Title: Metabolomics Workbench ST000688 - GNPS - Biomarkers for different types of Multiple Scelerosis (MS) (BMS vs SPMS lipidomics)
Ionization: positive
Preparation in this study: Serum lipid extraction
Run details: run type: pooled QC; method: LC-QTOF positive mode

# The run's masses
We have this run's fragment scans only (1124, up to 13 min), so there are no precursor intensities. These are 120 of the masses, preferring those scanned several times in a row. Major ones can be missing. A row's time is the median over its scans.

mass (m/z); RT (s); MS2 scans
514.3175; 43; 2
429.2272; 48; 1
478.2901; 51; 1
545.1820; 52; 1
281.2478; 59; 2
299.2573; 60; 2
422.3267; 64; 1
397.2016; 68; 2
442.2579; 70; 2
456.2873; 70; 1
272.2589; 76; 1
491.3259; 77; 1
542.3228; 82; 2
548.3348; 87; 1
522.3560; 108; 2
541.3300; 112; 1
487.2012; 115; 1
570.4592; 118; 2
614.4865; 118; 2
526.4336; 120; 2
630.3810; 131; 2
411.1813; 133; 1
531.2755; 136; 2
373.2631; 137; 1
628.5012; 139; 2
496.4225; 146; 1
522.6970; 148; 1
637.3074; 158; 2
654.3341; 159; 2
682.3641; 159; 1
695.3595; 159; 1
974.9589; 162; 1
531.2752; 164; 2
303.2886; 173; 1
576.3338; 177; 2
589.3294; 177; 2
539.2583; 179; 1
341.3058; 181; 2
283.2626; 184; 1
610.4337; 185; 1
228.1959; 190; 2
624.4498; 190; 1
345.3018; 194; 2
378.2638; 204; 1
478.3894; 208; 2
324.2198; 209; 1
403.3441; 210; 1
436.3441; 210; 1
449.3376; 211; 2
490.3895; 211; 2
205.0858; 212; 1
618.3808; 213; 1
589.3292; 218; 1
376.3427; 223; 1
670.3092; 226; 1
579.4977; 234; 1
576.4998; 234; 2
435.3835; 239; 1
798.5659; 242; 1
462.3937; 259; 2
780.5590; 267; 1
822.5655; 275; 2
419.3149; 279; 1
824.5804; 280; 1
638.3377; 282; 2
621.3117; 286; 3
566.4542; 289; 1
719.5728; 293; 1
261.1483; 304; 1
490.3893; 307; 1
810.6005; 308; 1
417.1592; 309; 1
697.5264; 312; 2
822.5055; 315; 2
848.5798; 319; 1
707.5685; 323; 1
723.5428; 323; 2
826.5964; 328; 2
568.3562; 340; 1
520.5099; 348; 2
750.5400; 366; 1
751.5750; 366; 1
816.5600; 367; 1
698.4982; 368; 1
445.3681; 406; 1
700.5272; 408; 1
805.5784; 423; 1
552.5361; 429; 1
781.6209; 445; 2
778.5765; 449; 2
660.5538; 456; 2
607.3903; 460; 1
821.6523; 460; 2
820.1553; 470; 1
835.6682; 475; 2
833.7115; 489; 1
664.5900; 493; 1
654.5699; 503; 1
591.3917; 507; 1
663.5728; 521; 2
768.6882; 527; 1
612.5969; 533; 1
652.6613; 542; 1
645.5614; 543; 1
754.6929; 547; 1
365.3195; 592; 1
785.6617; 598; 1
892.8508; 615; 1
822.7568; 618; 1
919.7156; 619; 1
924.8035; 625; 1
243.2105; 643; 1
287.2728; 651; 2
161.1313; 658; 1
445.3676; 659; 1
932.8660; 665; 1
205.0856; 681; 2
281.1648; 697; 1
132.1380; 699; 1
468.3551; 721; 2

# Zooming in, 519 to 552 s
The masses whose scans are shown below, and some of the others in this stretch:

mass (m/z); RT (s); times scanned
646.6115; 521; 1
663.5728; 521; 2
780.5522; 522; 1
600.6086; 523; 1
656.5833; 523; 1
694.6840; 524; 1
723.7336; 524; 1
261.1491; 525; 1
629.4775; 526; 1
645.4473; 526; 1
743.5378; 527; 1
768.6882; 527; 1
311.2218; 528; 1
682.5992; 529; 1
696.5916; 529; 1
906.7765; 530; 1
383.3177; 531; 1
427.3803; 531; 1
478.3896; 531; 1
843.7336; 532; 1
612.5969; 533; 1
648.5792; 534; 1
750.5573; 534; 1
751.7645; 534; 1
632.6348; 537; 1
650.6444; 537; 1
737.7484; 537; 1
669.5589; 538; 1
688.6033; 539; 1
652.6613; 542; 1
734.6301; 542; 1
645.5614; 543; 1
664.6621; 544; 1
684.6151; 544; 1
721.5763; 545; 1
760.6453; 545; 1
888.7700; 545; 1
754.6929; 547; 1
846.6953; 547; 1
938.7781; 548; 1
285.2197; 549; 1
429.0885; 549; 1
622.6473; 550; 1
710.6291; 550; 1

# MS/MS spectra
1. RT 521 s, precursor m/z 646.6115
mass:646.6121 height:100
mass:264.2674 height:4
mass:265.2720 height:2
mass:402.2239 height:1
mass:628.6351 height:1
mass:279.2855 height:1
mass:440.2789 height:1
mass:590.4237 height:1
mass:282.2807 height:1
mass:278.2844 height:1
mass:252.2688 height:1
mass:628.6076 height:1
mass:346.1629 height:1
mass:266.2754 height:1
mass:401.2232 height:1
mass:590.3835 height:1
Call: Level 3: Cer 18:1;O2/24:2 | C42H79NO3 | [M+H]+. Double-bond positions are not determined.
Peak formulas, by exact mass:
646.6121 = C42H80NO3+ precursor
282.2807 = C18H36NO+
278.2844 = C19H36N+
264.2674 = C18H34N+
252.2688 = C17H34N+

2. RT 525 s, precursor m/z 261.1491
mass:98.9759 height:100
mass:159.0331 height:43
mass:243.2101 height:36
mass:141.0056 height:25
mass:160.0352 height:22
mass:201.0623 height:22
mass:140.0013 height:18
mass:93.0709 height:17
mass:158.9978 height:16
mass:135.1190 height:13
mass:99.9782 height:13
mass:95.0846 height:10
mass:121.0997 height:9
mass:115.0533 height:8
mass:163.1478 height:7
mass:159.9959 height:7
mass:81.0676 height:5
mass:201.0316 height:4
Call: Low-mass fragments fit 163.1478 C12H19+, 93.0709 C7H9+.

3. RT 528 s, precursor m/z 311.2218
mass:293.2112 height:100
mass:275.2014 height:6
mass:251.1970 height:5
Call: Best ion formula, uncertain: C18H31O4+.
Peak formulas, by exact mass:
293.2112 = C18H29O3+ loss of H2O
275.2014 = C18H27O2+ loss of 2 H2O

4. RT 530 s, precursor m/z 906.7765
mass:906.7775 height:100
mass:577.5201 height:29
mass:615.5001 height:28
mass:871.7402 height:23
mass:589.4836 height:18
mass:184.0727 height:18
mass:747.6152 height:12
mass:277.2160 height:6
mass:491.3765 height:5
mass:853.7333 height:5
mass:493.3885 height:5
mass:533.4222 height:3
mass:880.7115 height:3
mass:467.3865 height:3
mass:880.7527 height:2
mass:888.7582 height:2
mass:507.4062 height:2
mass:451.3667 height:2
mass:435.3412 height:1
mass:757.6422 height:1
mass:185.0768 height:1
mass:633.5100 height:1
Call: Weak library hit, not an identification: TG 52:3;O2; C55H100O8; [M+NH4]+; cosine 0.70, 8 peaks. Losses from the precursor: H2O + NH3 to 871.7402.

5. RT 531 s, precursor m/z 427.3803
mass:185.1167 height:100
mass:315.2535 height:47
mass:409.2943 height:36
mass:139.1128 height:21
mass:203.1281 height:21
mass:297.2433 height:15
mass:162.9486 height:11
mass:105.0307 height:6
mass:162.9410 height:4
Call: Ion C26H51O4+, likely [M+H]+ of C26H50O4; structure open.
Peak formulas, by exact mass:
315.2535 = C18H35O4+ loss of C8H16
297.2433 = C18H33O3+ loss of C8H18O
203.1281 = C10H19O4+
185.1167 = C10H17O3+

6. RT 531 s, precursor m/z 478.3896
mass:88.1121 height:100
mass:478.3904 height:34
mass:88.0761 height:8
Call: Best ion formula, uncertain: C29H52NO4+.
Peak formulas, by exact mass:
478.3904 = C29H52NO4+ precursor
88.1121 = C5H14N+
88.0761 = C4H10NO+

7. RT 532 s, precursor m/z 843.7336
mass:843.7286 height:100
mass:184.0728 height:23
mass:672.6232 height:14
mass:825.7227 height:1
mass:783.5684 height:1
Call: [M+H]+ of SM 44:1;O2, C49H99N2O6P (rule-based lipid annotation). Sum composition; the individual chains are not resolved.
Peak formulas, by exact mass:
843.7286 = C49H100N2O6P+ precursor
825.7227 = C49H98N2O5P+ loss of H2O
184.0728 = C5H15NO4P+

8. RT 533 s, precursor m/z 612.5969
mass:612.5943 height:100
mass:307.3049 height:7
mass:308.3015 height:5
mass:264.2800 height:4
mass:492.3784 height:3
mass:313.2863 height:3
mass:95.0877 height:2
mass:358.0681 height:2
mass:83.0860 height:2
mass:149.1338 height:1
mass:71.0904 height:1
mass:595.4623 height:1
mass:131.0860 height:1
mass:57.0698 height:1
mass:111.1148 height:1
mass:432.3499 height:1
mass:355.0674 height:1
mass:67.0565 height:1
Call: Low-mass fragments fit 131.0860 C10H11+, 83.0860 C6H11+, 57.0698 C4H9+.

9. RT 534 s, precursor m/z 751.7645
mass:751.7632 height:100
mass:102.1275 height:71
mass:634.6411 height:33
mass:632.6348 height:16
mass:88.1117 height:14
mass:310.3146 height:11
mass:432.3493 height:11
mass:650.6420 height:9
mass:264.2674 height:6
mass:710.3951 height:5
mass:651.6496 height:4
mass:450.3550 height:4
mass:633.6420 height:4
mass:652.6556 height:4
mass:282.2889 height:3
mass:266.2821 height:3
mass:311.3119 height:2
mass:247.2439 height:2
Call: Candidate ion formulas, none certain: C48H99N2O3+, score 0.19. Low-mass fragments fit 102.1275 C6H16N+, 88.1117 C5H14N+.

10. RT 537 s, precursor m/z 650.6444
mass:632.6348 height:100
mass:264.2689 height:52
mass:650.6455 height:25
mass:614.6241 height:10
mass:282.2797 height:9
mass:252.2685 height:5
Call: Lipid: Cer 18:1;O2/24:0 (C42H83NO3, [M+H]+).
Peak formulas, by exact mass:
650.6455 = C42H84NO3+ precursor
632.6348 = C42H82NO2+ loss of H2O
614.6241 = C42H80NO+ loss of 2 H2O
282.2797 = C18H36NO+
264.2689 = C18H34N+
252.2685 = C17H34N+

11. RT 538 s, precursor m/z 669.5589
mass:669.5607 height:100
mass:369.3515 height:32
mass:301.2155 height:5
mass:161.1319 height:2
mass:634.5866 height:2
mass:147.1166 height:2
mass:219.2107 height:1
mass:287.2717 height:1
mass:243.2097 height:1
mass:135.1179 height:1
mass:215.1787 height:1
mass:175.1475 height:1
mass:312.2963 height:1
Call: [M+H]+ of C47H72O2; a weak lead is CC(C=CC1=C(C)CCCC1(C)C)=CC=CC(C)=CC(=O)OC1CCC2(C)C(=CCC3C2CCC2(C)C(C(C)CCCC(C)C)CCC32)C1 or something close to it.
Structure candidates for C47H72O2 [M+H]+, most likely first:
CC(C=CC1=C(C)CCCC1(C)C)=CC=CC(C)=CC(=O)OC1CCC2(C)C(=CCC3C2CCC2(C)C(C(C)CCCC(C)C)CCC32)C1: 0.26
CC(C=CC1=C(C)CCCC1(C)C)=CC=CC(C)=CC(=O)OC1CCC2(C)C(=CCC3C4CC(C(C)CCCC(C)C)CC4(C)CCC32)C1: 0.11
other: 0.63
Peak formulas, by exact mass:
669.5607 = C47H73O2+ precursor
369.3515 = C27H45+
301.2155 = C20H29O2+
287.2717 = C21H35+
243.2097 = C18H27+
219.2107 = C16H27+
161.1319 = C12H17+
147.1166 = C11H15+

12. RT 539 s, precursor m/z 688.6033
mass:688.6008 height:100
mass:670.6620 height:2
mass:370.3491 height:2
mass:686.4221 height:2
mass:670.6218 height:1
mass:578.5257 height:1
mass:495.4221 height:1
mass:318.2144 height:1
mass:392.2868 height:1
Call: Comes out with scan 10, and together they fit one molecule, C42H83NO3, as [M+H]+ there and [M+K]+ here. The ion is then C42H83KNO3+.

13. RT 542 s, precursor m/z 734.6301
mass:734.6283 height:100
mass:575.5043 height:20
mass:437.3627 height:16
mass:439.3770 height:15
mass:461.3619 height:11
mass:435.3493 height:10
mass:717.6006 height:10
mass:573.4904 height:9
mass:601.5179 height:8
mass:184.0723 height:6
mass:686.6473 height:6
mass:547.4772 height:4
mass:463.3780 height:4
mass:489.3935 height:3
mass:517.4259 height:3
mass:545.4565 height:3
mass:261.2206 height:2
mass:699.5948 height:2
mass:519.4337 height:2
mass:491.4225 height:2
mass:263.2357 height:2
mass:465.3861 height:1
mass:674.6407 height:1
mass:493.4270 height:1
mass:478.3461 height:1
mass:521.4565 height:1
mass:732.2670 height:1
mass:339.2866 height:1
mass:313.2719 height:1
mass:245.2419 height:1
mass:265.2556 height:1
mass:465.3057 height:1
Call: Ion formula C45H84NO6+; adduct and structure open.
Peak formulas, by exact mass:
734.6283 = C45H84NO6+ precursor
717.6006 = C45H81O6+ loss of NH3
699.5948 = C45H79O5+ loss of H2O + NH3
601.5179 = C39H69O4+ loss of C6H15NO2
575.5043 = C37H67O4+ loss of C8H17NO2
573.4904 = C37H65O4+ loss of C8H19NO2
545.4565 = C35H61O4+ loss of C10H23NO2
521.4565 = C33H61O4+
517.4259 = C33H57O4+
493.4270 = C31H57O4+
489.3935 = C31H53O4+
463.3780 = C29H51O4+
461.3619 = C29H49O4+
439.3770 = C27H51O4+
437.3627 = C27H49O4+
435.3493 = C27H47O4+
263.2357 = C18H31O+
261.2206 = C18H29O+

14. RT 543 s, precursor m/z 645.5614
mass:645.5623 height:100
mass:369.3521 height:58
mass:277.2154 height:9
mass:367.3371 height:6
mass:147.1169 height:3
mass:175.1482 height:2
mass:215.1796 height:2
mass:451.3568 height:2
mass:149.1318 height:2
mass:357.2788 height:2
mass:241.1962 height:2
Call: Tentatively the lipid CE 18:4 (C45H72O2, [M+H]+).
Peak formulas, by exact mass:
645.5623 = C45H73O2+ precursor
369.3521 = C27H45+
367.3371 = C27H43+
277.2154 = C18H29O2+
147.1169 = C11H15+

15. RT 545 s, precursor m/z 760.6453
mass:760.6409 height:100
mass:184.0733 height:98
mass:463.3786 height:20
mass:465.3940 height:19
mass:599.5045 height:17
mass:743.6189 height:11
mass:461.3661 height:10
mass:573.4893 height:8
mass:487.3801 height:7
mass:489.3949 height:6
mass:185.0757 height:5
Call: Lipid: TG 44:4 (C47H82O6, [M+NH4]+).
Peak formulas, by exact mass:
760.6409 = C47H86NO6+ precursor
743.6189 = C47H83O6+ loss of NH3
599.5045 = C39H67O4+ loss of C8H19NO2
573.4893 = C37H65O4+ loss of C10H21NO2
489.3949 = C31H53O4+
487.3801 = C31H51O4+
465.3940 = C29H53O4+
463.3786 = C29H51O4+

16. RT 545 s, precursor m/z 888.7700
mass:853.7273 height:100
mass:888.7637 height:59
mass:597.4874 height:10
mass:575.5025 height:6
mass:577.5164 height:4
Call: Ion C55H102NO7+, likely [M+NH4]+ of C55H98O7; structure open.
Peak formulas, by exact mass:
888.7637 = C55H102NO7+ precursor
853.7273 = C55H97O6+ loss of H2O + NH3
575.5025 = C37H67O4+

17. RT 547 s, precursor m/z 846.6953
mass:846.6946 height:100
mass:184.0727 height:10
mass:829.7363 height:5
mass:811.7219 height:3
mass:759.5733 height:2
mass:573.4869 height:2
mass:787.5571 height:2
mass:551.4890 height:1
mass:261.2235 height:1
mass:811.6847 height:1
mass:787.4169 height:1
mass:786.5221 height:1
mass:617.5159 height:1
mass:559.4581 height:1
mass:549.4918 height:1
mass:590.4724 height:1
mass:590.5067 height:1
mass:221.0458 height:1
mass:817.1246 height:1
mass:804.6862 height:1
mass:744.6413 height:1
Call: phosphatidylcholine; PC 40:0; C48H96NO8P; [M+H]+. Sum composition; the individual chains are not resolved.
Peak formulas, by exact mass:
846.6946 = C48H97NO8P+ precursor
804.6862 = C46H95NO7P+ loss of C2H2O
744.6413 = C47H87NO3P+
184.0727 = C5H15NO4P+

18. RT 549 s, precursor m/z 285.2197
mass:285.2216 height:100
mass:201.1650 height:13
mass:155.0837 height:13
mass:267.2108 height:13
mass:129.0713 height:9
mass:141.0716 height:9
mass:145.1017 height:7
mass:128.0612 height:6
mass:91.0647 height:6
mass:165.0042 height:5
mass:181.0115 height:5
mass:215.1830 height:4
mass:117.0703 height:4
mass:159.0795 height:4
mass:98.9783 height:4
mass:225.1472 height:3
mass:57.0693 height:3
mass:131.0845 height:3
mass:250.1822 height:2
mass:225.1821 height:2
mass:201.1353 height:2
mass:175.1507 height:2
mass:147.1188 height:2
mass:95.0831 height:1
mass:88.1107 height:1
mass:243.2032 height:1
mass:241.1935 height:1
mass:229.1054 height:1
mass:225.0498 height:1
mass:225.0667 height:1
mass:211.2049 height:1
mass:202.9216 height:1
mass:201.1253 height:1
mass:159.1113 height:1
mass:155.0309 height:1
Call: Best ion formula, uncertain: C20H29O+. A better scan would help confirm this.

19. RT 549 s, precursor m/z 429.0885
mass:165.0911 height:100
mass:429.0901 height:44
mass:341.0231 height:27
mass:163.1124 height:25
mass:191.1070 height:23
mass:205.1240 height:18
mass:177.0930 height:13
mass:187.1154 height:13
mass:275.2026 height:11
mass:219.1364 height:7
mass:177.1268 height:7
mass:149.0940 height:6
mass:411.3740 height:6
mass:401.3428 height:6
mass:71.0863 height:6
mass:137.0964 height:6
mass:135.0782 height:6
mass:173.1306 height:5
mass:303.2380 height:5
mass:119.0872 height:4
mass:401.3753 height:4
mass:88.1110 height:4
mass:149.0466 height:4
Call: Low-mass fragments fit 163.1124 C11H15O+, 137.0964 C9H13O+, 71.0863 C5H11+.

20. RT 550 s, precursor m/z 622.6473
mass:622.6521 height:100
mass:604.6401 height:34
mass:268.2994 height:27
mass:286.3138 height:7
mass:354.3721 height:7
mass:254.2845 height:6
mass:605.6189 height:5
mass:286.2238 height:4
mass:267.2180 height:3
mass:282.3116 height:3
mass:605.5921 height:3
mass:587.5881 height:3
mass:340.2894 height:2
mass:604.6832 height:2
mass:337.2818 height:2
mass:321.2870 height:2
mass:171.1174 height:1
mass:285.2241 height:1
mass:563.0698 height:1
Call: Ion C41H84NO2+, likely [M+H]+ of C41H83NO2; structure open. Likely class: Fatty Acyls.
Structure candidates for C41H83NO2 [M+H]+, most likely first:
CCCCCCCCCCCCCCCCCCCCCCC(=O)NC(C)C(O)CCCCCCCCCCCCCCC (in silico): 0.19
other: 0.81
Peak formulas, by exact mass:
622.6521 = C41H84NO2+ precursor
605.6189 = C41H81O2+ loss of NH3
604.6401 = C41H82NO+ loss of H2O
354.3721 = C23H48NO+
268.2994 = C18H38N+
254.2845 = C17H36N+

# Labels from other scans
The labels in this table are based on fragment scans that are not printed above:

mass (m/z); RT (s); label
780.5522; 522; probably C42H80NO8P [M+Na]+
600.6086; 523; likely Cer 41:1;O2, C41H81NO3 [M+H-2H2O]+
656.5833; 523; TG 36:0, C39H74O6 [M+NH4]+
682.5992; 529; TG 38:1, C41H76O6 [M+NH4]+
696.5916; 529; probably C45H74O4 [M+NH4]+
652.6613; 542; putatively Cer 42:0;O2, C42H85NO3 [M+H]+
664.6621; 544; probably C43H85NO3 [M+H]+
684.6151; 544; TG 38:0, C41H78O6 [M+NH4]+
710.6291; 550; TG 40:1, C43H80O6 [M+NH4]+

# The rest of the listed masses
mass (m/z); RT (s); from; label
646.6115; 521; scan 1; Cer 18:1;O2/24:2, C42H79NO3 [M+H]+
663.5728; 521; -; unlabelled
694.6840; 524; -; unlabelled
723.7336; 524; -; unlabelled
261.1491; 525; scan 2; unlabelled
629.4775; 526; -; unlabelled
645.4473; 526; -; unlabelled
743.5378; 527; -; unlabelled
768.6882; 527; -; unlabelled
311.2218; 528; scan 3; tentatively C18H31O4+
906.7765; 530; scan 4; unlabelled
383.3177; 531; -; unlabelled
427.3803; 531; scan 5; probably C26H50O4 [M+H]+
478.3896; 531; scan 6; tentatively C29H52NO4+
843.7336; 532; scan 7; SM 44:1;O2, C49H99N2O6P [M+H]+
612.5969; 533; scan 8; unlabelled
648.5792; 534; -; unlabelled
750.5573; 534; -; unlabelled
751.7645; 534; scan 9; unlabelled
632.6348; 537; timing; probably [M+H-H2O]+ of the molecule that gives 650.6444 (Cer 18:1;O2/24:0)
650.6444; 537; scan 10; Cer 18:1;O2/24:0, C42H83NO3 [M+H]+
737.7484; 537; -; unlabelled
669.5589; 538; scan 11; tentatively CC(C=CC1=C(C)CCCC1(C)C)=CC=CC(C)=CC(=O)OC1CCC2(C)C(=CCC3C2CCC2(C)C(C(C)CCCC(C)C)CCC32)C1 or an isomer, C47H72O2 [M+H]+
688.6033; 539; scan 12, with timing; probably [M+K]+ of the molecule that gives 650.6444 (Cer 18:1;O2/24:0)
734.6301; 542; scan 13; C45H84NO6+
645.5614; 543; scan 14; tentatively CE 18:4, C45H72O2 [M+H]+
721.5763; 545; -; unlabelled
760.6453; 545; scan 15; TG 44:4, C47H82O6 [M+NH4]+
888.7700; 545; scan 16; probably C55H98O7 [M+NH4]+
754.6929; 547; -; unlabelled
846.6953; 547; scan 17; PC 40:0, C48H96NO8P [M+H]+
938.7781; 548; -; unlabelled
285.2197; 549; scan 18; tentatively C20H29O+
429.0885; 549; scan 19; unlabelled
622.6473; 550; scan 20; probably C41H83NO2 [M+H]+

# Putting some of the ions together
- At 537 s, 3 masses probably come from one molecule, Cer 18:1;O2/24:0 (C42H83NO3): 650.6444 [M+H]+, 688.6033 [M+K]+ and 632.6348 [M+H-H2O]+.